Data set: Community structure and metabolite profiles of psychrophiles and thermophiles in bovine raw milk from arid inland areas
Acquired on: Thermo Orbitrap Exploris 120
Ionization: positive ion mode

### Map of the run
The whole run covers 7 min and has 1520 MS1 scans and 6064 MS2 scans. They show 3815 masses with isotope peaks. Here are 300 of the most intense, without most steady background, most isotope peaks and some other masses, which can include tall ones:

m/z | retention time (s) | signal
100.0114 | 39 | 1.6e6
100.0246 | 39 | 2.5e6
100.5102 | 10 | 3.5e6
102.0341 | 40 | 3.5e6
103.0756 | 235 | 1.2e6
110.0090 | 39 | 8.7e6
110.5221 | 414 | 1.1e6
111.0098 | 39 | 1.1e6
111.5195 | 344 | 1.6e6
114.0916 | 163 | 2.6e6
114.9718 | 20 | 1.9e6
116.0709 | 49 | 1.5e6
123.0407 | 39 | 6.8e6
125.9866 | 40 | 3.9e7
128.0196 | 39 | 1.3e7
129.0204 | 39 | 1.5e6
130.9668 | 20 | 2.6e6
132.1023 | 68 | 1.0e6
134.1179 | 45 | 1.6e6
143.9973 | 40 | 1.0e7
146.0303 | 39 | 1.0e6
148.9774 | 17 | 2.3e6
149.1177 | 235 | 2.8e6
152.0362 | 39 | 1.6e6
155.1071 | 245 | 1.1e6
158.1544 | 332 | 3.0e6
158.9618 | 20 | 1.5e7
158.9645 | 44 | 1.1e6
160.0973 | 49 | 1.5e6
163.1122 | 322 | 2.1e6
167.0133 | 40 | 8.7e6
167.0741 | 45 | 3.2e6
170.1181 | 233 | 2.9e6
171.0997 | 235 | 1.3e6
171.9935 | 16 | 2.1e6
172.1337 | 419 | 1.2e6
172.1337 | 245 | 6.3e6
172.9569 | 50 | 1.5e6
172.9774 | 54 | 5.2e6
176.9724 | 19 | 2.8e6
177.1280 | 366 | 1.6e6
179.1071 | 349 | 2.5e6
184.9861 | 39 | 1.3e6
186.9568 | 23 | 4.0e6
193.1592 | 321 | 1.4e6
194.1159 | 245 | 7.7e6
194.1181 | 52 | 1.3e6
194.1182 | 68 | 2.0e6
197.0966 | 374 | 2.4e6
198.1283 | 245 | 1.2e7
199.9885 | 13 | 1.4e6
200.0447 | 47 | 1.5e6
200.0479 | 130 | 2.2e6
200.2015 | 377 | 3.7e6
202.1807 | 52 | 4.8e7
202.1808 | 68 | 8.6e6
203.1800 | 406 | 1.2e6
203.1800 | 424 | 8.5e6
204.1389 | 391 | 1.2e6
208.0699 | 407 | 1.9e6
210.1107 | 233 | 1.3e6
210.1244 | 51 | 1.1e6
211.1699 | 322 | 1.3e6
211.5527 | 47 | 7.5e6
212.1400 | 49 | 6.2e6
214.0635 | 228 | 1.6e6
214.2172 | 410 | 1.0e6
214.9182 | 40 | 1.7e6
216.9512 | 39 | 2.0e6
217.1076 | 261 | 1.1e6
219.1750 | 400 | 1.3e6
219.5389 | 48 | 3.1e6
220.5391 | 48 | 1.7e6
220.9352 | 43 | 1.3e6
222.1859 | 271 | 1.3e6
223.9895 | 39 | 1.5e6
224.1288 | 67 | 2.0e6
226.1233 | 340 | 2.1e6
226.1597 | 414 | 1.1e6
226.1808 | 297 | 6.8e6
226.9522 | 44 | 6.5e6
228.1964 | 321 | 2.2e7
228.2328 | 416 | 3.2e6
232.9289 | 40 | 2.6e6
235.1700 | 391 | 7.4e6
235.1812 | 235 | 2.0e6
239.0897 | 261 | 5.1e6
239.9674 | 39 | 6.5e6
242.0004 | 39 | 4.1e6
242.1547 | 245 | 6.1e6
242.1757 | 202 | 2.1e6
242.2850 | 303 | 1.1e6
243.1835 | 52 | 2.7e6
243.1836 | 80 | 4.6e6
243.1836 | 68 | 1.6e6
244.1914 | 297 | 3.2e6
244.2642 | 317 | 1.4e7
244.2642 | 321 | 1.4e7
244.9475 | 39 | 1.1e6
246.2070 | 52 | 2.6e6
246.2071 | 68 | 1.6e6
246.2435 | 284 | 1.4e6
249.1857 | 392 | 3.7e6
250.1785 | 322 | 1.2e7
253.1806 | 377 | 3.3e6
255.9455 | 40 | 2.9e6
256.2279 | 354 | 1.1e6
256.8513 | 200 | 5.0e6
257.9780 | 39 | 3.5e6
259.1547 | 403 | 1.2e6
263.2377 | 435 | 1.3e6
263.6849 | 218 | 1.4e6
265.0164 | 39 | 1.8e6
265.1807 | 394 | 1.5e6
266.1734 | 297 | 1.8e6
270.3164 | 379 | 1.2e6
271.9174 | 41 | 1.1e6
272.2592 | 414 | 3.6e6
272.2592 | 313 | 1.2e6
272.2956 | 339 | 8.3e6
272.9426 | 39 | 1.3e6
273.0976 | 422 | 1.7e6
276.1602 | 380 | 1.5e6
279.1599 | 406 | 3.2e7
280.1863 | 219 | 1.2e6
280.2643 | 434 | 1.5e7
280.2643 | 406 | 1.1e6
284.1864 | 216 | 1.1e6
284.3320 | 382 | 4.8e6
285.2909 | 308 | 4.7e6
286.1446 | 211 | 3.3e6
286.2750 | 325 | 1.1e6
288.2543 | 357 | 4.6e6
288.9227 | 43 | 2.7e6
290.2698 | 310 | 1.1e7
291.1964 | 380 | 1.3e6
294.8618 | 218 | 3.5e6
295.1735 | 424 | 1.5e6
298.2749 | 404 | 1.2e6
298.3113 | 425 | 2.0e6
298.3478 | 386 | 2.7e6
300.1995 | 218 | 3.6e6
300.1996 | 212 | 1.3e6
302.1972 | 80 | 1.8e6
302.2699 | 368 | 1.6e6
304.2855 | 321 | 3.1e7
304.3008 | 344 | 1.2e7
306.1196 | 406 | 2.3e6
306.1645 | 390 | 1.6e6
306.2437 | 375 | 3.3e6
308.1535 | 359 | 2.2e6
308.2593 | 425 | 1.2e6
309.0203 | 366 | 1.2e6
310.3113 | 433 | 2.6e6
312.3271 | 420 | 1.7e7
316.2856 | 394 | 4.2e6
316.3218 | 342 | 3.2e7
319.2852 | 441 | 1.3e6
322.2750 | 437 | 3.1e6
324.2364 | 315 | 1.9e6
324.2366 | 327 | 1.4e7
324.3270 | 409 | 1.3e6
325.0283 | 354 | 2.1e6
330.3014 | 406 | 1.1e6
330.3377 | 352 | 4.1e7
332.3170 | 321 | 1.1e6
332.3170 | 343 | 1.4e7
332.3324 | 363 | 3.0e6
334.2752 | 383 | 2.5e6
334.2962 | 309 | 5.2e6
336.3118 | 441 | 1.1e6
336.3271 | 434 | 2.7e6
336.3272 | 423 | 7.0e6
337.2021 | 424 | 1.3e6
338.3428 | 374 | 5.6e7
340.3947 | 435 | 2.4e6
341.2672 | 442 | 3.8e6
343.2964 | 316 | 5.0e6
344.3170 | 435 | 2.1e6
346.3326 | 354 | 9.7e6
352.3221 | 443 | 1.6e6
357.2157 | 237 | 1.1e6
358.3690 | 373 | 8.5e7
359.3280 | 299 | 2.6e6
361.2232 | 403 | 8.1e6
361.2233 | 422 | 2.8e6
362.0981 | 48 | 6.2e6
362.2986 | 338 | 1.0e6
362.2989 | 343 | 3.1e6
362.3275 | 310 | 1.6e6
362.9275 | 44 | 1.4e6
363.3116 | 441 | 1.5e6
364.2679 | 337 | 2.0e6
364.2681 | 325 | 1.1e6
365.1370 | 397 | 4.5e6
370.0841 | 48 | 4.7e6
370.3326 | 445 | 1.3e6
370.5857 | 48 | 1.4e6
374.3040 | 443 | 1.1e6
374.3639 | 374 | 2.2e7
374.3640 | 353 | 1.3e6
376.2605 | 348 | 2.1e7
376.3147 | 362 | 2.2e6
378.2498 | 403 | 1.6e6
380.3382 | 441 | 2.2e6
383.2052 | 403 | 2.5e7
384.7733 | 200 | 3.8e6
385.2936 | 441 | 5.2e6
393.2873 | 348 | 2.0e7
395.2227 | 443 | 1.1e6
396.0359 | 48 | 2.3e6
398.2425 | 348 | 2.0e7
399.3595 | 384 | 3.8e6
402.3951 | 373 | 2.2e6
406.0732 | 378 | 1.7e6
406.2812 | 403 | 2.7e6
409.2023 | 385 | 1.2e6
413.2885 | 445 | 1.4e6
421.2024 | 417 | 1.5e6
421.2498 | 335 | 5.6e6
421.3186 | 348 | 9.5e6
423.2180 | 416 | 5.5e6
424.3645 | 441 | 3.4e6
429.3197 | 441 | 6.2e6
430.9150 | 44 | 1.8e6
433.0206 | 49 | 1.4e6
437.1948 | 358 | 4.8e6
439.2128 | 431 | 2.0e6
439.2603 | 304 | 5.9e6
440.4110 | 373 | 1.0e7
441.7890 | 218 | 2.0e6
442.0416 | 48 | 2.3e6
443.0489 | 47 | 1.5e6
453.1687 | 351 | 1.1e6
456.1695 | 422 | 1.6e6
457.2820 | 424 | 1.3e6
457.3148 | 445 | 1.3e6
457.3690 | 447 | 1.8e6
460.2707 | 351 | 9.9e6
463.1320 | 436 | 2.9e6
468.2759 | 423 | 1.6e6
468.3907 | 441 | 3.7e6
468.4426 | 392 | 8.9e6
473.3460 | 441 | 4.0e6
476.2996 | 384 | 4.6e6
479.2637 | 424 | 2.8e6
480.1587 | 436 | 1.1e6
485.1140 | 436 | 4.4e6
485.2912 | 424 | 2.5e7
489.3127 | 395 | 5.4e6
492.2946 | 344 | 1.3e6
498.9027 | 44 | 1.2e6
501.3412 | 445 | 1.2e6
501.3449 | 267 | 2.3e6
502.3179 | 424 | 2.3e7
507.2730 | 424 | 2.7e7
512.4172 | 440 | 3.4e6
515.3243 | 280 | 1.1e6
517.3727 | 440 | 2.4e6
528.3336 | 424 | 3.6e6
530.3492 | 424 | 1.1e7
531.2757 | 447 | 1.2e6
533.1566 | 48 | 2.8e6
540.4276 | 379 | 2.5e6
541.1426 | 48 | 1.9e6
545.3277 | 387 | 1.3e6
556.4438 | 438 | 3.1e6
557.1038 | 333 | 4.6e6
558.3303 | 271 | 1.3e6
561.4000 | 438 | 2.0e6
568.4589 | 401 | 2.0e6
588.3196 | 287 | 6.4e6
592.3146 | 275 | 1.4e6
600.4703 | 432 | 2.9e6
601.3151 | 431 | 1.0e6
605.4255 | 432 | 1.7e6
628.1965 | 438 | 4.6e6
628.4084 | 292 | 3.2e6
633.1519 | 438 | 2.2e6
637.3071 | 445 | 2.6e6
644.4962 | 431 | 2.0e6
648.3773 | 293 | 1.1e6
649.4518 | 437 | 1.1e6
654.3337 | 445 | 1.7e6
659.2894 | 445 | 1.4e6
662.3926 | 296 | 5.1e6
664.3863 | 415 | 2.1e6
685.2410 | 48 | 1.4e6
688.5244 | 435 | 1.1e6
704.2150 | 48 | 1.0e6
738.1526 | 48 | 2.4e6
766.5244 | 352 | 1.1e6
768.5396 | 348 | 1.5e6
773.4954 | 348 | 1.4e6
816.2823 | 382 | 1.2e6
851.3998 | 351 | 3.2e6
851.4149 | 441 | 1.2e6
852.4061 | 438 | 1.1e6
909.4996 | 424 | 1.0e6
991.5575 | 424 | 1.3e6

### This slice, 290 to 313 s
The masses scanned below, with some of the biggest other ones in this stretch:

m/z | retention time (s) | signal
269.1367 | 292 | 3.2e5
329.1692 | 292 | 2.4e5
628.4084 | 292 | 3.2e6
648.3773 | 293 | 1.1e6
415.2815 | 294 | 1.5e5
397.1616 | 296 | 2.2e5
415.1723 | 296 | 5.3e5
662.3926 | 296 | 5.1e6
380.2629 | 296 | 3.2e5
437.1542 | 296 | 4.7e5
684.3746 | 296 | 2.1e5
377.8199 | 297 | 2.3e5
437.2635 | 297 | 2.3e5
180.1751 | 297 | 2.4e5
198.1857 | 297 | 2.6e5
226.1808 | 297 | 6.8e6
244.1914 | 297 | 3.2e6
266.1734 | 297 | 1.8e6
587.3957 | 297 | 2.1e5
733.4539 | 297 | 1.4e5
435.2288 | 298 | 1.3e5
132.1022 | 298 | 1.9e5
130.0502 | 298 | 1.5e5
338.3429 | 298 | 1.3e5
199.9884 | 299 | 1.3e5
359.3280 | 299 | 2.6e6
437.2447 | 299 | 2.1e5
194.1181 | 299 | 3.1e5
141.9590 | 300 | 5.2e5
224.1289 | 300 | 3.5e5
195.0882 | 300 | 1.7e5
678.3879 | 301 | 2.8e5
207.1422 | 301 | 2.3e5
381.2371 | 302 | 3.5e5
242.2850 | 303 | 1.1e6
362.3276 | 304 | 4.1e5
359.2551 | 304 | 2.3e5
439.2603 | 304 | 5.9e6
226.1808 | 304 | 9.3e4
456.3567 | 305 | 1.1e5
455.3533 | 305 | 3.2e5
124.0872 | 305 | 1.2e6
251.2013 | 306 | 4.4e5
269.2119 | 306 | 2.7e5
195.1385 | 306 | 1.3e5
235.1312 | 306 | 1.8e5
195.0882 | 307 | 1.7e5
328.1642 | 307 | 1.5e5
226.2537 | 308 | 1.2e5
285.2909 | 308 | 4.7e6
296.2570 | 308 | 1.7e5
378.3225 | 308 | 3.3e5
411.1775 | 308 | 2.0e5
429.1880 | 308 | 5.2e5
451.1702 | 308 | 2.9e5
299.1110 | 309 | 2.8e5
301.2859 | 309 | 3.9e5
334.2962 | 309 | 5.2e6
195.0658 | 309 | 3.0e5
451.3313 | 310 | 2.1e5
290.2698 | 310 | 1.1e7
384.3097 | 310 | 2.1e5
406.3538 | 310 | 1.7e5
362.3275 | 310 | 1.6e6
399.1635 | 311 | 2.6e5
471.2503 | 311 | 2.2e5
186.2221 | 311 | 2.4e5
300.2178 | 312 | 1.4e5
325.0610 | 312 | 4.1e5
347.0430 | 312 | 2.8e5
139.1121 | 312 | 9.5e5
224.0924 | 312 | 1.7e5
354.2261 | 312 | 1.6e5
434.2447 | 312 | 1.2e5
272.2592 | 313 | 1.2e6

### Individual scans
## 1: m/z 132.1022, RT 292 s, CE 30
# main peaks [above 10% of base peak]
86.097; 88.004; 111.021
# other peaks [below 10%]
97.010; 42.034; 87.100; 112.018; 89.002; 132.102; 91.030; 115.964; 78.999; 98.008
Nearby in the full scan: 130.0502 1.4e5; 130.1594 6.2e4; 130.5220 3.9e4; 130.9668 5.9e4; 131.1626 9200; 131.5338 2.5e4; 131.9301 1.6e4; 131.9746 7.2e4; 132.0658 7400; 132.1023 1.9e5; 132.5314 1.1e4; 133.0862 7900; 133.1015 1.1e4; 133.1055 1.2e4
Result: C6H14NO2+; most likely C6H13NO2 as [M+H]+. No structure assigned. Confidence 0.93. Likely class: Carboxylic acids and derivatives. A better scan would help confirm this.
Ranked candidates for C6H13NO2 [M+H]+:
- Leucine, CC(C)CC(N)C(=O)O (0.12)
- Isoleucine, CCC(C)C(N)C(=O)O (0.06)
- Norleucine, CCCCC(N)C(=O)O (0.04)
- none of these (0.78)
Peak formulas, by exact mass:
- 42.034 C2H4N+
- 86.097 C5H12N+
- 132.102 precursor

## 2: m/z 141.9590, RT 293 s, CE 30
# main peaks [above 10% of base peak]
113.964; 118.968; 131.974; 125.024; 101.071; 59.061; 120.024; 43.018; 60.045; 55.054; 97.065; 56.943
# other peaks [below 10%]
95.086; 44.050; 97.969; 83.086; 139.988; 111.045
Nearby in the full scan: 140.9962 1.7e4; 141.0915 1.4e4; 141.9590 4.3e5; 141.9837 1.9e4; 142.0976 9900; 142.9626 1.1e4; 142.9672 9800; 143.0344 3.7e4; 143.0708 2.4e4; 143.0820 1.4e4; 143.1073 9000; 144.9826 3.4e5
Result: Reads as inorganic or metal-containing ion. Confidence 0.80.

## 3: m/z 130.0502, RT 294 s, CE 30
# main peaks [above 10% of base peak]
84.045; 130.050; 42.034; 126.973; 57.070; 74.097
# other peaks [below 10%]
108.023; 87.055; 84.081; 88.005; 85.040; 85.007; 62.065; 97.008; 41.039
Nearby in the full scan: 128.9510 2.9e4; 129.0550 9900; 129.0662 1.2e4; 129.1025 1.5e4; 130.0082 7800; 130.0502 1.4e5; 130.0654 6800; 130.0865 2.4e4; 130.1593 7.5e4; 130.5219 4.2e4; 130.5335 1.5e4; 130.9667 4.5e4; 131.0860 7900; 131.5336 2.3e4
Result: [M+H]+ of C5H7NO3, probably Pyroglutamic acid, O=C1CCC(C(=O)O)N1. Confidence 0.73. Likely class: Carboxylic acids and derivatives. The spectrum may be mixed.
Ranked candidates for C5H7NO3 [M+H]+:
- Pyroglutamic acid, O=C1CCC(C(=O)O)N1 (0.73)
- none of these (0.27)
Peak formulas, by exact mass:
- 42.034 C2H4N+
- 84.045 C4H6NO+
- 130.050 precursor

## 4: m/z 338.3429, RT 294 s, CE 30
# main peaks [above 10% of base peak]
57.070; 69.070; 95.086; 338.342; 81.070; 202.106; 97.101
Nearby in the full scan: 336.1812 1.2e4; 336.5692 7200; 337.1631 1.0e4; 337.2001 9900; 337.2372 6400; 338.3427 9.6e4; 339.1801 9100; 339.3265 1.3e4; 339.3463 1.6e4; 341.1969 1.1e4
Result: Ion formula C22H44NO+; adduct and structure open. Confidence 0.99.
Peak formulas, by exact mass:
- 57.070 C4H9+
- 69.070 C5H9+
- 81.070 C6H9+
- 95.086 C7H11+
- 97.101 C7H13+
- 338.342 precursor

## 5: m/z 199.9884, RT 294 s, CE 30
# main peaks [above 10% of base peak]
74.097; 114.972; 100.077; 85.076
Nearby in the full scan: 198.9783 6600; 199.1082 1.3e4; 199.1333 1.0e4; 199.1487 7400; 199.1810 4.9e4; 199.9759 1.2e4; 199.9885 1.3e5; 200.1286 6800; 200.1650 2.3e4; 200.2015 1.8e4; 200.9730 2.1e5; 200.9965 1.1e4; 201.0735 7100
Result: Probably not a sample metabolite as such: iron adduct ion, FeC5H8N2O3+. A better scan would help confirm this. Confidence 0.93.

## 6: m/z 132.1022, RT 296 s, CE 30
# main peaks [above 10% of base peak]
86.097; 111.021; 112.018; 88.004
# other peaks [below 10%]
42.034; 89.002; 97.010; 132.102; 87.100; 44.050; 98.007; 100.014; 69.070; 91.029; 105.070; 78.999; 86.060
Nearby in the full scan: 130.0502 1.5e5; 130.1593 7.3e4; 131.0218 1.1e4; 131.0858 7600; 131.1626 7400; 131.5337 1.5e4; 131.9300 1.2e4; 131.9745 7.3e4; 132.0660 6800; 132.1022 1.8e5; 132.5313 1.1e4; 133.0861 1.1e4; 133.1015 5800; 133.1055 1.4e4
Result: [M+H]+ of C6H13NO2; a weak lead is Leucine, CC(C)CC(N)C(=O)O or something close to it. Confidence 0.58. Likely class: Carboxylic acids and derivatives. A better scan would help confirm this.
Peak formulas, by exact mass:
- 42.034 C2H4N+
- 86.097 C5H12N+
- 132.102 precursor

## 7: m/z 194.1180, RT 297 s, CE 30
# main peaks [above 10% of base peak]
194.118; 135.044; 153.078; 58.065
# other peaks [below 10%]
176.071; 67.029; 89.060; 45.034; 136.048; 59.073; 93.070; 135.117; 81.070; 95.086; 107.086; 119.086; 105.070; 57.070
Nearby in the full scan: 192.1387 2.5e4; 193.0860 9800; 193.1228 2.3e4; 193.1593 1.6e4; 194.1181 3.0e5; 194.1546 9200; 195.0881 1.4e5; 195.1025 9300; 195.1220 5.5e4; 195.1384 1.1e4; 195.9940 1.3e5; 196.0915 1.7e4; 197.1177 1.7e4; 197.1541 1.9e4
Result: Ion formula C11H16NO2+; adduct and structure open. Confidence 0.98.
Ranked candidates for C11H15NO2 [M+H]+:
- CNC(C)Cc1cccc(C(=O)O)c1 (in silico) (0.07)
- 1,3-Benzodioxolylbutanamine, CCC(N)Cc1ccc2c(c1)OCO2 (0.06)
- none of these (0.87)
Peak formulas, by exact mass:
- 45.034 C2H5O+
- 58.065 C3H8N+
- 135.044 C8H7O2+
- 194.118 precursor

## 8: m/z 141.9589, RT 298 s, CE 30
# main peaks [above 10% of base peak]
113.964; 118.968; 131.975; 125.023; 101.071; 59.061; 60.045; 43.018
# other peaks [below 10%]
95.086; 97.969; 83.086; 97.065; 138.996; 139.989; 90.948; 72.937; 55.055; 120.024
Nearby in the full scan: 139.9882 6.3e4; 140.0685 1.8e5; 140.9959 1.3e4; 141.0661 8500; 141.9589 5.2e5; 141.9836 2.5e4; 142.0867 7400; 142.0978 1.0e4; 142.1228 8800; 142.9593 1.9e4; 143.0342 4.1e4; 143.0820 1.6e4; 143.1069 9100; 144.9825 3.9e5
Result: Reads as inorganic or metal-containing ion. Confidence 0.80.

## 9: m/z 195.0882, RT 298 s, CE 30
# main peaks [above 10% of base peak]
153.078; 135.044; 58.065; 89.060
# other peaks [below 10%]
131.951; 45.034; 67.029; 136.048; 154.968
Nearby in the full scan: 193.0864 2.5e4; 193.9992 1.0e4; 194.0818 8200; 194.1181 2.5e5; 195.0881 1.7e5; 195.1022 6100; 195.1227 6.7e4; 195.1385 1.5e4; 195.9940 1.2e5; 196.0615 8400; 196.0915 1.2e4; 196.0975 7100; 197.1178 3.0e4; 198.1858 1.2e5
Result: Ion formula C8H11N4O2+; adduct and structure open. Confidence 0.93.
Peak formulas, by exact mass:
- 45.034 C2H5O+
- 58.065 C3H8N+
- 67.029 C3H3N2+
- 153.078 C6H9N4O+

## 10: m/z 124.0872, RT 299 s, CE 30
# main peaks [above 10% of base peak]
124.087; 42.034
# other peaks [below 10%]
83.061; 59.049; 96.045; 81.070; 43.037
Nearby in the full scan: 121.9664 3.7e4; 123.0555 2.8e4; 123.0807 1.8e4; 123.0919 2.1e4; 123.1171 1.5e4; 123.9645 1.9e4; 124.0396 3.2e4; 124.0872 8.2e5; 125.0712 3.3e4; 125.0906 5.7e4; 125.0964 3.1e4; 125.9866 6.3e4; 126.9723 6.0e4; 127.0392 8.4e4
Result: Ion formula C6H10N3+; adduct and structure open. Confidence 0.98.
Peak formulas, by exact mass:
- 42.034 C2H4N+
- 83.061 C4H7N2+
- 124.087 precursor

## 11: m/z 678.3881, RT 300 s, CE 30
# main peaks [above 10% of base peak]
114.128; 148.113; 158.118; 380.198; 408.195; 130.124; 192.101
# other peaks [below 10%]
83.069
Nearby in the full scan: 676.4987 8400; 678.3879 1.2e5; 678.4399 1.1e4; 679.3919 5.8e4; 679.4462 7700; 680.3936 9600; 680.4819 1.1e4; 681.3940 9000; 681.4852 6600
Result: Tentative composition C37H52N5O7+. Confidence 0.51.
Peak formulas, by exact mass:
- 114.128 C7H16N+
- 130.124 C7H16NO+
- 148.113 C10H14N+
- 158.118 C8H16NO2+
- 192.101 C9H12N4O+•
- 380.198 C22H26N3O3+
- 408.195 C25H28O5+•

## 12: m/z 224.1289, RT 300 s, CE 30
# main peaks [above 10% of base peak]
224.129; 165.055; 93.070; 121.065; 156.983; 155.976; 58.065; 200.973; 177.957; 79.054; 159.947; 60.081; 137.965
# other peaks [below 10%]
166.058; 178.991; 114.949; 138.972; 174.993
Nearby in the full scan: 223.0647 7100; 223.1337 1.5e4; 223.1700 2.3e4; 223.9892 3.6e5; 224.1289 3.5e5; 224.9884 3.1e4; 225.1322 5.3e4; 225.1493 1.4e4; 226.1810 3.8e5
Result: Ion formula C12H18NO3+; adduct and structure open. Confidence 1.00.
Peak formulas, by exact mass:
- 58.065 C3H8N+
- 60.081 C3H10N+
- 79.054 C6H7+
- 93.070 C7H9+
- 121.065 C8H9O+
- 165.055 C9H9O3+
- 224.129 precursor

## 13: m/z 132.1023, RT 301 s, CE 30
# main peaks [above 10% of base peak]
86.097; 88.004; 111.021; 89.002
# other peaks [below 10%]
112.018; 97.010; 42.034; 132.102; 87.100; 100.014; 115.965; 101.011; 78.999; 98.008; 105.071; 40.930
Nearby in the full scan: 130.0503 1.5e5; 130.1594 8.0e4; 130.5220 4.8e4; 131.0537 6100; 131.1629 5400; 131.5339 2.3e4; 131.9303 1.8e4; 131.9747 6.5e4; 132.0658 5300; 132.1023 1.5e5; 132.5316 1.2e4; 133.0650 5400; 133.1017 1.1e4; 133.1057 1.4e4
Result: C6H14NO2+; most likely C6H13NO2 as [M+H]+. No structure assigned. Confidence 0.96. Likely class: Carboxylic acids and derivatives.
Ranked candidates for C6H13NO2 [M+H]+:
- Leucine, CC(C)CC(N)C(=O)O (0.13)
- Isoleucine, CCC(C)C(N)C(=O)O (0.06)
- Norleucine, CCCCC(N)C(=O)O (0.04)
- none of these (0.77)
Peak formulas, by exact mass:
- 42.034 C2H4N+
- 86.097 C5H12N+
- 132.102 precursor

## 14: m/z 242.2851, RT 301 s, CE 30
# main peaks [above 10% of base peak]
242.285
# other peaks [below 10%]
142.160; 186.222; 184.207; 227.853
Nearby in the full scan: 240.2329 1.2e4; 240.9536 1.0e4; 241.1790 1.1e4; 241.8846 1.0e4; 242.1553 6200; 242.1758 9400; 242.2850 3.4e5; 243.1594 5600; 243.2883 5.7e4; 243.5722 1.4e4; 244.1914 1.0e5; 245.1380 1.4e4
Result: [M]+ of C16H36N: Tetrabutylammonium, CCCC[N+](CCCC)(CCCC)CCCC. Confidence 0.95. Likely class: Organonitrogen compounds.
Ranked candidates for C16H36N [M]+:
- Tetrabutylammonium, CCCC[N+](CCCC)(CCCC)CCCC (0.95)
- none of these (0.05)
Peak formulas, by exact mass:
- 142.160 C9H20N+
- 184.207 C12H26N+
- 186.222 C12H28N+
- 242.285 precursor

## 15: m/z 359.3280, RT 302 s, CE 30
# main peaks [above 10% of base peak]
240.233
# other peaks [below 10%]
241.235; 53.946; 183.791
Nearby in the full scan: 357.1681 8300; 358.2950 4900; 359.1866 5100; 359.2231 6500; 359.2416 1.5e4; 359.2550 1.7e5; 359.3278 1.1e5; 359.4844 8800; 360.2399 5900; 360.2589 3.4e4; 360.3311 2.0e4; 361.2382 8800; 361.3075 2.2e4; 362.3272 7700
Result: Ion formula C20H43N2O3+; adduct and structure open. Confidence 0.94.
Peak formulas, by exact mass:
- 240.233 C15H30NO+

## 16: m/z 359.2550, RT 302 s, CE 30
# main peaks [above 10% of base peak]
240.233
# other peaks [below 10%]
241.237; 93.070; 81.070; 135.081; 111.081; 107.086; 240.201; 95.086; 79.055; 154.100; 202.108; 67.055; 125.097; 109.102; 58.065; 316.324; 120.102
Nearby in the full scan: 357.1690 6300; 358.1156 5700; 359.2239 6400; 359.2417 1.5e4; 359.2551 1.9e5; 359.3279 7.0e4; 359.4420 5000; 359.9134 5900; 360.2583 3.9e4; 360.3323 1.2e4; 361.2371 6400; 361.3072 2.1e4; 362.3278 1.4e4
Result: Formula candidates: C18H35N2O5+ 0.62. The first would be C18H34N2O5 as [M+H]+. If C18H35N2O5+: peaks explained: 240.233 C15H30NO+, 93.070 C7H9+, 81.070 C6H9+. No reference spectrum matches.

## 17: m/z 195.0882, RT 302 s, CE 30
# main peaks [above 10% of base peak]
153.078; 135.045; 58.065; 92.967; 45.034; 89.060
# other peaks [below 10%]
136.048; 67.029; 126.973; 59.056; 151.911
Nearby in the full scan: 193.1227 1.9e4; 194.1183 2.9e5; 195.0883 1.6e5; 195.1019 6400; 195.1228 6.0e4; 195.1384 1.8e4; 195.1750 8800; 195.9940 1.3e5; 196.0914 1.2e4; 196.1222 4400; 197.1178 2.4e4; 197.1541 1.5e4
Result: Ion formula C8H11N4O2+; adduct and structure open. Confidence 0.93.
Peak formulas, by exact mass:
- 45.034 C2H5O+
- 58.065 C3H8N+
- 67.029 C3H3N2+
- 153.078 C6H9N4O+

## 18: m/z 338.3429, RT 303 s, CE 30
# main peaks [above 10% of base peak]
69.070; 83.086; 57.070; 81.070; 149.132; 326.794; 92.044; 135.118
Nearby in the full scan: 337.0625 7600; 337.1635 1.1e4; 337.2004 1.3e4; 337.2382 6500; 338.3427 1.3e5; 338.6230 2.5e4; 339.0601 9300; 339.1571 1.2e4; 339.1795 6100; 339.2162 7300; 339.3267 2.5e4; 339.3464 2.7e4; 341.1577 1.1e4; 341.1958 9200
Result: Ion formula C22H44NO+; adduct and structure open. Confidence 0.97.
Peak formulas, by exact mass:
- 57.070 C4H9+
- 69.070 C5H9+
- 81.070 C6H9+
- 83.086 C6H11+
- 149.132 C11H17+

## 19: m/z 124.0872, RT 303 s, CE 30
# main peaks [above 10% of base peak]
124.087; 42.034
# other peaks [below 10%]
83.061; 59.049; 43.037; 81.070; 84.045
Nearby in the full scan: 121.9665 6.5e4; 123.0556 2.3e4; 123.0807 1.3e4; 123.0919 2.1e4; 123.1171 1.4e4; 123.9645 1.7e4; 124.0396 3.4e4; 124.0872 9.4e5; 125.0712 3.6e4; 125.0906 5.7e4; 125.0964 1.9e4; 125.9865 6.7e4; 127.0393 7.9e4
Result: Ion formula C6H10N3+; adduct and structure open. Confidence 0.98.
Peak formulas, by exact mass:
- 42.034 C2H4N+
- 83.061 C4H7N2+
- 124.087 precursor

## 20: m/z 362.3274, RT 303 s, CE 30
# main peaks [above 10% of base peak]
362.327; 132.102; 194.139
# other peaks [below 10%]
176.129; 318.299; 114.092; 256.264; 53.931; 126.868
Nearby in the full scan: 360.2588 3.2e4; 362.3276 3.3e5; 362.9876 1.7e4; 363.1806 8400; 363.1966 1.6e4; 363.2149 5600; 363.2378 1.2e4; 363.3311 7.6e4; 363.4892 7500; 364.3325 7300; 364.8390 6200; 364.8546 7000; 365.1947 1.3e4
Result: Ion formula C20H44NO4+; adduct and structure open. Confidence 1.00. Likely class: Organooxygen compounds.
Peak formulas, by exact mass:
- 114.092 C6H12NO+
- 132.102 C6H14NO2+
- 176.129 C8H18NO3+
- 194.139 C8H20NO4+
- 256.264 C16H34NO+
- 362.327 precursor

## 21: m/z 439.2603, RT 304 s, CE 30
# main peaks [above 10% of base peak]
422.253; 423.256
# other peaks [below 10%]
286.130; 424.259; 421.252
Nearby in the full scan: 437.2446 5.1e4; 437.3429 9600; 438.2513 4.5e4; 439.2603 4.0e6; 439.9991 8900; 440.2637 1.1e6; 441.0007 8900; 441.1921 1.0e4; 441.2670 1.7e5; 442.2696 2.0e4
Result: Tentative composition C26H35N2O4+. A better scan would help confirm this.

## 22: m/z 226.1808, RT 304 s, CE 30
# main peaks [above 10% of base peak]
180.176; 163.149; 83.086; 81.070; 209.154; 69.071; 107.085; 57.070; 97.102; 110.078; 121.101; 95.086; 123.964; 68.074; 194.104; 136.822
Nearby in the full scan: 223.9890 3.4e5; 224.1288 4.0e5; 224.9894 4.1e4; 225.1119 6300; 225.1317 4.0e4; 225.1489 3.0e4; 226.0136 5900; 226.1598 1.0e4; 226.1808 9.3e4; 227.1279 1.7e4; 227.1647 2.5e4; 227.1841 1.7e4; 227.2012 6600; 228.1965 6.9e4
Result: Ion formula C13H24NO2+; adduct and structure open. Confidence 0.97.
Peak formulas, by exact mass:
- 57.070 C4H9+
- 69.071 C5H9+
- 81.070 C6H9+
- 83.086 C6H11+
- 95.086 C7H11+
- 97.102 C7H13+
- 107.085 C8H11+
- 121.101 C9H13+
- 163.149 C12H19+
- 180.176 C12H22N+
- 209.154 C13H21O2+

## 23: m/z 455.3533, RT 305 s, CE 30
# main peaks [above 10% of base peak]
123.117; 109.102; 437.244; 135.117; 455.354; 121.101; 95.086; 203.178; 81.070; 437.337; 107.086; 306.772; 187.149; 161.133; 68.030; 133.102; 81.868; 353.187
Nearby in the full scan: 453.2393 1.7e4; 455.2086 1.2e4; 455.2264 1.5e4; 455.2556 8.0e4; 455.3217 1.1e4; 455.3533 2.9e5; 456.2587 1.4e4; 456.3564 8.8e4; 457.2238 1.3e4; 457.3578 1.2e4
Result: Ion formula C30H47O3+; adduct and structure open. Confidence 1.00. Likely class: Prenol lipids.
Peak formulas, by exact mass:
- 81.070 C6H9+
- 95.086 C7H11+
- 107.086 C8H11+
- 109.102 C8H13+
- 121.101 C9H13+
- 123.117 C9H15+
- 133.102 C10H13+
- 135.117 C10H15+
- 161.133 C12H17+
- 187.149 C14H19+
- 455.354 precursor

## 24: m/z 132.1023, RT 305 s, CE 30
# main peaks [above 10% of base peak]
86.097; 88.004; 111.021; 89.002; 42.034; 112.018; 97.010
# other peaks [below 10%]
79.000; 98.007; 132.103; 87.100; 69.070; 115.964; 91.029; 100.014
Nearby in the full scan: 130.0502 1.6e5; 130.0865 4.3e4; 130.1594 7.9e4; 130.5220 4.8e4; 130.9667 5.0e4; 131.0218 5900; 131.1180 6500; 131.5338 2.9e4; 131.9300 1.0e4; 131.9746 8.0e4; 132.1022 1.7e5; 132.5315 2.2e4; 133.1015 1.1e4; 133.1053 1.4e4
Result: C6H14NO2+; most likely C6H13NO2 as [M+H]+. No structure assigned. Confidence 0.97.
Ranked candidates for C6H13NO2 [M+H]+:
- Leucine, CC(C)CC(N)C(=O)O (0.13)
- Isoleucine, CCC(C)C(N)C(=O)O (0.06)
- Norleucine, CCCCC(N)C(=O)O (0.04)
- none of these (0.77)
Peak formulas, by exact mass:
- 42.034 C2H4N+
- 86.097 C5H12N+
- 132.103 precursor

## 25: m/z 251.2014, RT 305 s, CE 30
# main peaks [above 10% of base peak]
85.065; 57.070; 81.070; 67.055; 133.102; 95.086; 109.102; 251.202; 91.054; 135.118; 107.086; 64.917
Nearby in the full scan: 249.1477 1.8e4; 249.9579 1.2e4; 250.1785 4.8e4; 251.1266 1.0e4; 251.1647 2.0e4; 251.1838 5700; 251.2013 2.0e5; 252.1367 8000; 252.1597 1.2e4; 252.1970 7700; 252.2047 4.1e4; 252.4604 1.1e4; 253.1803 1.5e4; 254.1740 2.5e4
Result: Ion formula C16H27O2+; adduct and structure open. Confidence 1.00.
Peak formulas, by exact mass:
- 57.070 C4H9+
- 67.055 C5H7+
- 81.070 C6H9+
- 85.065 C5H9O+
- 91.054 C7H7+
- 95.086 C7H11+
- 107.086 C8H11+
- 109.102 C8H13+
- 133.102 C10H13+
- 135.118 C10H15+
- 251.202 precursor

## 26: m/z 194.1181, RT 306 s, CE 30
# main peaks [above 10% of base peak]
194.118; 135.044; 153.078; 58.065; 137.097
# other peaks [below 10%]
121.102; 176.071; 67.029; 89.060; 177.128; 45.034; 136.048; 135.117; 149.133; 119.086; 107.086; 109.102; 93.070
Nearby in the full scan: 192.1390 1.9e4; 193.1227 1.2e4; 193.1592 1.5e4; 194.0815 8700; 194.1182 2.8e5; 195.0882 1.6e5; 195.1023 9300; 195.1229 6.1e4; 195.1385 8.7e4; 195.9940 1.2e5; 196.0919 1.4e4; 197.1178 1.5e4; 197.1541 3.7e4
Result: Ion formula C11H16NO2+; adduct and structure open. Confidence 0.99.
Peak formulas, by exact mass:
- 45.034 C2H5O+
- 58.065 C3H8N+
- 121.102 C9H13+
- 135.044 C8H7O2+
- 135.117 C10H15+
- 137.097 C9H13O+
- 194.118 precursor

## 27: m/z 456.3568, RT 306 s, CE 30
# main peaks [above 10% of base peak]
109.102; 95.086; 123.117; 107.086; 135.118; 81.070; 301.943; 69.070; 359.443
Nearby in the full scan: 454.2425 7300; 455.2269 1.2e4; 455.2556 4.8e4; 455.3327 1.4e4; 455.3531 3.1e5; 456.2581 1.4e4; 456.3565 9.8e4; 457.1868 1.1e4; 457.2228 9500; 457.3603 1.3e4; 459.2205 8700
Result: Ion formula C30H47O3+; adduct and structure open. Confidence 0.98. Likely class: Prenol lipids. What was isolated is the M+1 isotope of that ion.

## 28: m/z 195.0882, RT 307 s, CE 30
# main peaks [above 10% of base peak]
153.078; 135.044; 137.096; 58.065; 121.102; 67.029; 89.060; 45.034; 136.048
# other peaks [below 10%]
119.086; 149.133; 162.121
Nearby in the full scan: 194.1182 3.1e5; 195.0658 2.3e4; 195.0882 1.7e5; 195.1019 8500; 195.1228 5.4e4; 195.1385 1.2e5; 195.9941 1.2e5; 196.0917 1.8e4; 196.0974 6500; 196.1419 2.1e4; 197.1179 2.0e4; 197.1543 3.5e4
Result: Ion formula C8H11N4O2+; adduct and structure open. Confidence 0.93.
Peak formulas, by exact mass:
- 45.034 C2H5O+
- 58.065 C3H8N+
- 67.029 C3H3N2+
- 153.078 C6H9N4O+

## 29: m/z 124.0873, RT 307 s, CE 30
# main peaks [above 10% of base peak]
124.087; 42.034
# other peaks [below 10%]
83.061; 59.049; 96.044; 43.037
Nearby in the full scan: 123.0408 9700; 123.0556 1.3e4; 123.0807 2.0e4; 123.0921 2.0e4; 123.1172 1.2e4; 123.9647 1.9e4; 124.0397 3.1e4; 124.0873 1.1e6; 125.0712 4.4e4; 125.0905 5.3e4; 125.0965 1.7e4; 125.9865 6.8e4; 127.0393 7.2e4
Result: C6H10N3+; most likely C6H9N3 as [M+H]+. No structure assigned. Confidence 0.92.
Ranked candidates for C6H9N3 [M+H]+:
- 2,4,6-trimethyl-1,3,5-triazine, Cc1nc(C)nc(C)n1 (0.43)
- 3,3'-Iminobispropanenitrile, N#CCCNCCC#N (0.10)
- 2,5-dimethylpyrimidin-4-amine, Cc1ncc(C)c(N)n1 (0.03)
- none of these (0.44)
Peak formulas, by exact mass:
- 42.034 C2H4N+
- 83.061 C4H7N2+
- 124.087 precursor

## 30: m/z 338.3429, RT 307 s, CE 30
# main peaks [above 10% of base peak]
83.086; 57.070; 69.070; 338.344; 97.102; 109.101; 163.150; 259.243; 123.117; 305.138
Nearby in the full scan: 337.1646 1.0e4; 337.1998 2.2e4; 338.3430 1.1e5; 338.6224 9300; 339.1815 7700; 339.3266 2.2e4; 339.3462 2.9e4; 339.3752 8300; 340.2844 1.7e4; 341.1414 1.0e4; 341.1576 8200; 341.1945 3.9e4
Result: Ion formula C22H44NO+; adduct and structure open. Confidence 1.00.
Peak formulas, by exact mass:
- 57.070 C4H9+
- 69.070 C5H9+
- 83.086 C6H11+
- 97.102 C7H13+
- 109.101 C8H13+
- 123.117 C9H15+
- 338.344 precursor

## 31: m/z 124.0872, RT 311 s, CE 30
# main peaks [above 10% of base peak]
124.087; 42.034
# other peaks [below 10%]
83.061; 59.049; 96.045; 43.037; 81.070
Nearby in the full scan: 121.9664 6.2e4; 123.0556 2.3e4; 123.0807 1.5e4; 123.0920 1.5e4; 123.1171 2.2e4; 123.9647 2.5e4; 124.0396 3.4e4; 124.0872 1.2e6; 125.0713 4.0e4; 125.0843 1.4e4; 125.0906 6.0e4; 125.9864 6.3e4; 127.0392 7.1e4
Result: Ion formula C6H10N3+; adduct and structure open. Confidence 0.98.
Peak formulas, by exact mass:
- 42.034 C2H4N+
- 83.061 C4H7N2+
- 124.087 precursor

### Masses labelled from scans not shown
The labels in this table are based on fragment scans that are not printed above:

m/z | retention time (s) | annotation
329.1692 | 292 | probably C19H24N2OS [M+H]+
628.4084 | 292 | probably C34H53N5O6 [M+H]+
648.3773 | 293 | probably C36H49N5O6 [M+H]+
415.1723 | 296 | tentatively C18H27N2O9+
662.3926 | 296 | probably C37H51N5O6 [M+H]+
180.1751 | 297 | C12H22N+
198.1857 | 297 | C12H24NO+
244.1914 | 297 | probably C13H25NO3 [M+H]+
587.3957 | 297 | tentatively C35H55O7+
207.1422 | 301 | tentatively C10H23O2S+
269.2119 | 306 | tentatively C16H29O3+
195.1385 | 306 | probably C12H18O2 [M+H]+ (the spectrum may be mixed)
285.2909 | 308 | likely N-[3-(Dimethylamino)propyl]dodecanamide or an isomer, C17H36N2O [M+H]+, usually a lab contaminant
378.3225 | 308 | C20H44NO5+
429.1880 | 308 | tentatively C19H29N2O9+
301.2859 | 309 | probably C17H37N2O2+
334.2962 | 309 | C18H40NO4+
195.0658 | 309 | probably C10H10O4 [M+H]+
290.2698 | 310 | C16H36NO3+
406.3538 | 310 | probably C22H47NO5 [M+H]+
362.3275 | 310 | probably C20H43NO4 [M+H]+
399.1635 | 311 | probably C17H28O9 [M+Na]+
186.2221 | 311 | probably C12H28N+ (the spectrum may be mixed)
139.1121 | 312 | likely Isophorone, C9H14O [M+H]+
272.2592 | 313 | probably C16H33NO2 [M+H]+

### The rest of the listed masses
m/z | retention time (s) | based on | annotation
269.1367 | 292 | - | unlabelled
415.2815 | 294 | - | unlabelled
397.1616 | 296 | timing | probably [M+H-H2O]+ of the molecule that gives 415.1723 (tentatively C18H26N2O9)
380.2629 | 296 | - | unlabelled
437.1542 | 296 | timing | probably [M+Na]+ of the molecule that gives 415.1723 (tentatively C18H26N2O9)
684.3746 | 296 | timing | probably [M+Na]+ of the molecule that gives 662.3926 (C37H51N5O6)
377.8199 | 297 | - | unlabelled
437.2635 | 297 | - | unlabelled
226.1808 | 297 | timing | probably [M+H-H2O]+ of the molecule that gives 244.1914 (C13H25NO3)
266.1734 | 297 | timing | probably [M+Na]+ of the molecule that gives 244.1914 (C13H25NO3)
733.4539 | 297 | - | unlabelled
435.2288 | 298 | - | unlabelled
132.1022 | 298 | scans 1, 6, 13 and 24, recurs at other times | tentatively Leucine or an isomer, C6H13NO2 [M+H]+ (perhaps background, or a peak's tail)
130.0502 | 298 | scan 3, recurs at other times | likely Pyroglutamic acid, C5H7NO3 [M+H]+ (the spectrum may be mixed) (perhaps background, or a peak's tail)
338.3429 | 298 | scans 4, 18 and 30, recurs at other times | C22H44NO+ (perhaps background, or a peak's tail)
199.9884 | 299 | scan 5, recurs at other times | probably an iron adduct ion (perhaps background, or a peak's tail)
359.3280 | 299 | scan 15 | C20H43N2O3+
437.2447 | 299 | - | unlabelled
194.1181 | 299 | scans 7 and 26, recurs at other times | C11H16NO2+ (perhaps background, or a peak's tail)
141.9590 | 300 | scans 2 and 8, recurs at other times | probably an inorganic or metal-containing ion (perhaps background, or a peak's tail)
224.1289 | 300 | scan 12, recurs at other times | C12H18NO3+ (perhaps background, or a peak's tail)
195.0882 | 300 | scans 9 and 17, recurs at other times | C8H11N4O2+ (perhaps background, or a peak's tail)
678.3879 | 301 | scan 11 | tentatively C37H52N5O7+
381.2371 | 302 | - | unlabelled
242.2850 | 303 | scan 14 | Tetrabutylammonium, C16H36N [M]+, usually a lab contaminant
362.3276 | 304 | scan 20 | C20H44NO4+
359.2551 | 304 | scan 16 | unlabelled
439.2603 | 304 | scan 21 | tentatively C26H35N2O4+
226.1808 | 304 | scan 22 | C13H24NO2+
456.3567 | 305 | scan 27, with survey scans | probably an isotope peak of 455.3533
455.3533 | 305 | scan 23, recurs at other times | C30H47O3+ (perhaps background, or a peak's tail)
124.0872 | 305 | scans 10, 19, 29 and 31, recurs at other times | probably C6H9N3 [M+H]+ (perhaps background, or a peak's tail)
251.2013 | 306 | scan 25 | C16H27O2+
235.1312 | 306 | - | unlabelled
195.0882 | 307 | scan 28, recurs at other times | C8H11N4O2+ (perhaps background, or a peak's tail)
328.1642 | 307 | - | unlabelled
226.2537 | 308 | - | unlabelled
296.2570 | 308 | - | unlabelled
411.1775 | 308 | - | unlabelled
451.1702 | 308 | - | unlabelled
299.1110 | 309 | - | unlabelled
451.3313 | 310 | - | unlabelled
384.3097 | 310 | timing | probably [M+Na]+ of the molecule that gives 362.3275 (C20H43NO4)
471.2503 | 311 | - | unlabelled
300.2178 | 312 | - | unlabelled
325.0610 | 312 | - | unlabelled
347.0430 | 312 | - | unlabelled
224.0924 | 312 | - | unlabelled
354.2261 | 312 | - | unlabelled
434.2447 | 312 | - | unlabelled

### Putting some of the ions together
- At 296 s, 2 masses probably come from one molecule, C37H51N5O6: 662.3926 [M+H]+ and 684.3746 [M+Na]+.
- At 296 s, 3 masses probably come from one molecule, C18H26N2O9: 415.1723 [M+H]+, 437.1542 [M+Na]+ and 397.1616 [M+H-H2O]+.
- At 297 s, 3 masses probably come from one molecule, C13H25NO3: 244.1914 [M+H]+, 266.1734 [M+Na]+ and 226.1808 [M+H-H2O]+.
- At 310 s, 2 masses probably come from one molecule, C20H43NO4: 362.3275 [M+H]+ and 384.3097 [M+Na]+.